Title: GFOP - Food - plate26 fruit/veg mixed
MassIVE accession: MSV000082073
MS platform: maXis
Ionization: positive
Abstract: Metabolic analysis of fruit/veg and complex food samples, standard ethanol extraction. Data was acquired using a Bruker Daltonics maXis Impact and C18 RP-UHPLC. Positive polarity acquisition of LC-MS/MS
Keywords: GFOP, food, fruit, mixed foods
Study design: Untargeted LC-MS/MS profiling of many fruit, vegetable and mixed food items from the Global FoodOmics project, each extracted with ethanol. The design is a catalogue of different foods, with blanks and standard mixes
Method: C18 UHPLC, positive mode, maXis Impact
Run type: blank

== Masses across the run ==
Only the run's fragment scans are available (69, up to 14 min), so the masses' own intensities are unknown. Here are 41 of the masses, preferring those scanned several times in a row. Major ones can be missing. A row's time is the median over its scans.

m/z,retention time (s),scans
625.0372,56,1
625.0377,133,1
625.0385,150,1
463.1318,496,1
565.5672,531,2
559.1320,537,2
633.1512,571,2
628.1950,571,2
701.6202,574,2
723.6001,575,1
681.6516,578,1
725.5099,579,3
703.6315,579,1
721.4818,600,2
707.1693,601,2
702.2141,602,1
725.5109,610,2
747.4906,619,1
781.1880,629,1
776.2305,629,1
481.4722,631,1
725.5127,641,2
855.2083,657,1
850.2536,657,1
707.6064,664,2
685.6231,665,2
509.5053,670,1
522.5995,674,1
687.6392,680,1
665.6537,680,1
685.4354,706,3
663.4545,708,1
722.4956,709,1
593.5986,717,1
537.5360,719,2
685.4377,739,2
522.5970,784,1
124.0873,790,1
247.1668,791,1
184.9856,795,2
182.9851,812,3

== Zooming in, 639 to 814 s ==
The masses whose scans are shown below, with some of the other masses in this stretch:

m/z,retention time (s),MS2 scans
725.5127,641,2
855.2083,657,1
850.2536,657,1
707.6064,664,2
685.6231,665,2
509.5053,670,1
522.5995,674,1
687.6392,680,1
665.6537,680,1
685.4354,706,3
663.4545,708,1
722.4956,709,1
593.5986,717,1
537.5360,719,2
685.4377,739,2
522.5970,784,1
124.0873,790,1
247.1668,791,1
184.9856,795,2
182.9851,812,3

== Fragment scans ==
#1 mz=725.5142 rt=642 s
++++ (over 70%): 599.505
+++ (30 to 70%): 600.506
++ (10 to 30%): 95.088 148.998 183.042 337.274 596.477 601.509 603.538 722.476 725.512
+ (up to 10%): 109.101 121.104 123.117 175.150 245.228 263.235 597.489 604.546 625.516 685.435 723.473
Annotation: Tentatively CCCCCC=CCC=CCCCCCCCC(=O)OCC(COP(=O)(O)OCC)OC(=O)CCCCCCCC=CCC=CCCCCC or a related isomer (C41H73O8P, [M+H]+). Estimated probability 0.58. Class: Glycerophospholipids.
Fragment ions:
  m/z 109.101 C8H13+
  m/z 123.117 C9H15+
  m/z 148.998 C4H6O4P+
  m/z 245.228 C18H29+
  m/z 263.235 C18H31O+
  m/z 337.274 C21H37O3+
  m/z 599.505 C39H67O4+
  m/z 603.538 C39H71O4+
  m/z 625.516 C41H69O4+
  m/z 725.512 precursor

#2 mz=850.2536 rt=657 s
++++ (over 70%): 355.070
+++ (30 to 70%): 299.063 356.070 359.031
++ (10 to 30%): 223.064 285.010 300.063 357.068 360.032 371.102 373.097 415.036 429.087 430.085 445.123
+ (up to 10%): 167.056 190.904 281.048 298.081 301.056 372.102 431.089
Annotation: Likely siloxane background ion. Estimated probability 0.95.

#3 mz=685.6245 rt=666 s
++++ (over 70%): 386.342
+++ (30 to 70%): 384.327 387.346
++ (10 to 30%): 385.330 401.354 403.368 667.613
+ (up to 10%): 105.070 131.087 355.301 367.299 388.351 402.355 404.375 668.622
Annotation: Ion formula probably C44H81N2O3+. Estimated probability 0.59.
Fragment ions:
  m/z 105.070 C8H9+
  m/z 355.301 C25H39O+
  m/z 384.327 C26H42NO+
  m/z 386.342 C26H44NO+
  m/z 401.354 C26H45N2O+
  m/z 403.368 C26H47N2O+
  m/z 667.613 C44H79N2O2+
Ranked candidates for C44H80N2O3 [M+H]+:
  26% CCCCCCCCCCCCCCCCCC(=O)NCc1cccc(CNC(=O)CCCCCCCCCCC(O)CCCCCC)c1
  74% something else

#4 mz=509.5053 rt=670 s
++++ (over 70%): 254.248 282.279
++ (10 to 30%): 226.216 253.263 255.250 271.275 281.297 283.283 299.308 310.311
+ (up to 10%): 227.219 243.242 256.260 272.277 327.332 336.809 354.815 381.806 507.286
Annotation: Tentatively N-[2-(tetradecanoylamino)ethyl]hexadecanamide, CCCCCCCCCCCCCCCC(=O)NCCNC(=O)CCCCCCCCCCCCC or a related isomer (C32H64N2O2, [M+H]+). Estimated probability 0.50. Class: Fatty Acyls.
Fragment ions:
  m/z 226.216 C14H28NO+
  m/z 253.263 C16H33N2+
  m/z 254.248 C16H32NO+
  m/z 271.275 C16H35N2O+
  m/z 281.297 C18H37N2+
  m/z 282.279 C18H36NO+
  m/z 310.311 C20H40NO+

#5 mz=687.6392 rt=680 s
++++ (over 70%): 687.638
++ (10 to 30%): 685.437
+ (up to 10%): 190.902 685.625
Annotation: Composition C42H84N2NaO3+; not identified further. Another ion of the same compound would help confirm this.

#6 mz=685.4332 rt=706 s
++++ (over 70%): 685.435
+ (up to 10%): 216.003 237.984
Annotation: Composition C42H63NaO4P+; not identified further. Another ion of the same compound would help confirm this.

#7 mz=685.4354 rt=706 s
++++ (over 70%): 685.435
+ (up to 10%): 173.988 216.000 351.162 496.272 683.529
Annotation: Ion formula probably C42H63NaO4P+. Another ion of the same compound would help confirm this.

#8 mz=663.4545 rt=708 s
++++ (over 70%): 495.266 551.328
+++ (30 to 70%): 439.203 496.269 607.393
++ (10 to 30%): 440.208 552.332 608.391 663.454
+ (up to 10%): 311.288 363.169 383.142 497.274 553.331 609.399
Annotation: [M+H]+, C42H63O4P, CC(C)(C)c1ccc(OP(=O)(Oc2ccc(C(C)(C)C)cc2C(C)(C)C)Oc2ccc(C(C)(C)C)cc2C(C)(C)C)c(C(C)(C)C)c1, Tris(2,4-di-tert-butylphenyl)phosphate [level 2]. Belongs to Organic acids and derivatives / Organic phosphoric acids and derivatives.
Fragment ions:
  m/z 383.142 C22H24O4P+
  m/z 439.203 C26H32O4P+
  m/z 495.266 C30H40O4P+
  m/z 551.328 C34H48O4P+
  m/z 607.393 C38H56O4P+
  m/z 663.454 precursor

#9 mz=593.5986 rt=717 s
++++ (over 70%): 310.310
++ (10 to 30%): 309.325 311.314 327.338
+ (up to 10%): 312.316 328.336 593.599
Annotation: Likely CCCCCCCCCCCCCCCCCC(=O)NCCNC(=O)CCCCCCCCCCCCCCCCC or a close isomer (C38H76N2O2, [M+H]+). Estimated probability 0.75. Class: Fatty Acyls.
Fragment ions:
  m/z 309.325 C20H41N2+
  m/z 310.310 C20H40NO+
  m/z 327.338 C20H43N2O+
  m/z 593.599 precursor

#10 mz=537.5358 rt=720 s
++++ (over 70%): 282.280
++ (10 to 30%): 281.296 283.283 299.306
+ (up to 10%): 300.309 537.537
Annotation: Tentatively N-[2-(hexadecanoylamino)ethyl]hexadecanamide, CCCCCCCCCCCCCCCC(=O)NCCNC(=O)CCCCCCCCCCCCCCC or a related isomer (C34H68N2O2, [M+H]+). Estimated probability 0.68. Class: Fatty Acyls.
Fragment ions:
  m/z 281.296 C18H37N2+
  m/z 282.280 C18H36NO+
  m/z 299.306 C18H39N2O+
  m/z 537.537 precursor

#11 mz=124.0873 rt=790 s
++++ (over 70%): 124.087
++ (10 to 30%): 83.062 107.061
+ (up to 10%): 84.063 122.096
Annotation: Composition C6H10N3+; not identified further. A better scan would help confirm this.

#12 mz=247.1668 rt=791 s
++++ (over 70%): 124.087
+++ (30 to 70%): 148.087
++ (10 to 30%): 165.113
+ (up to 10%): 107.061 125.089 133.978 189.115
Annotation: Ion formula probably C12H19N6+. Estimated probability 0.74.
Fragment ions:
  m/z 107.061 C6H7N2+
  m/z 124.087 C6H10N3+
  m/z 148.087 C8H10N3+
  m/z 165.113 C8H13N4+
  m/z 189.115 C10H13N4+

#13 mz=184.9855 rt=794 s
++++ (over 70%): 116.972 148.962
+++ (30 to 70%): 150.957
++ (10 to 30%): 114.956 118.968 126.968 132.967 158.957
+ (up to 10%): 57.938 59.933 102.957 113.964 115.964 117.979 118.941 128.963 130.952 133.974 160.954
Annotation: Likely inorganic or metal-containing ion. Estimated probability 0.80.

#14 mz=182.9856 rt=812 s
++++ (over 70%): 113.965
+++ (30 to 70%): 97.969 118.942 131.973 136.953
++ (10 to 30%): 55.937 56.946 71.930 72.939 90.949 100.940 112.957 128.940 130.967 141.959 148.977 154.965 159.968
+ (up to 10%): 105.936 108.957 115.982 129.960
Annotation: Likely inorganic or metal-containing ion. Estimated probability 0.80.

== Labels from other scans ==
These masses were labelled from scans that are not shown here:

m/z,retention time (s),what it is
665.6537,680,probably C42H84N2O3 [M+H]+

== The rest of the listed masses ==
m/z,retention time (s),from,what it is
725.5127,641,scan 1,"tentatively CCCCCC=CCC=CCCCCCCCC(=O)OCC(COP(=O)(O)OCC)OC(=O)CCCCCCCC=CCC=CCCCCC or an isomer, C41H73O8P [M+H]+"
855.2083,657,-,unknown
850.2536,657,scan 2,probably a siloxane background ion
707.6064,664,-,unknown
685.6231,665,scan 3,tentatively C44H81N2O3+
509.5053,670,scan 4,"tentatively N-[2-(tetradecanoylamino)ethyl]hexadecanamide or an isomer, C32H64N2O2 [M+H]+, usually a lab contaminant"
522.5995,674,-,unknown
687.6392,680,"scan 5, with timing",probably [M+Na]+ of the molecule that gives 665.6537 (C42H84N2O3)
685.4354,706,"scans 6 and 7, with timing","probably [M+Na]+ of the molecule that gives 663.4545 (putatively Tris(2,4-di-tert-butylphenyl)phosphate), usually a lab contaminant"
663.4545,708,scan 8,"putatively Tris(2,4-di-tert-butylphenyl)phosphate, C42H63O4P [M+H]+, usually a lab contaminant"
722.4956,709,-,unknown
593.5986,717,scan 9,"likely CCCCCCCCCCCCCCCCCC(=O)NCCNC(=O)CCCCCCCCCCCCCCCCC or an isomer, C38H76N2O2 [M+H]+, usually a lab contaminant"
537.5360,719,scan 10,"tentatively N-[2-(hexadecanoylamino)ethyl]hexadecanamide or an isomer, C34H68N2O2 [M+H]+, usually a lab contaminant"
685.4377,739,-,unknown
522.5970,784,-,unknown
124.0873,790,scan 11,probably C6H10N3+
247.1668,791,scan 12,tentatively C12H19N6+
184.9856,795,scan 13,probably an inorganic or metal-containing ion
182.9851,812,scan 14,probably an inorganic or metal-containing ion

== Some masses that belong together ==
- At 680 s, 2 masses probably come from one molecule, C42H84N2O3: 665.6537 [M+H]+ and 687.6392 [M+Na]+.
- At 708 s, 2 masses probably come from one molecule, putatively Tris(2,4-di-tert-butylphenyl)phosphate (C42H63O4P), usually a lab contaminant: 663.4545 [M+H]+ and 685.4354 [M+Na]+.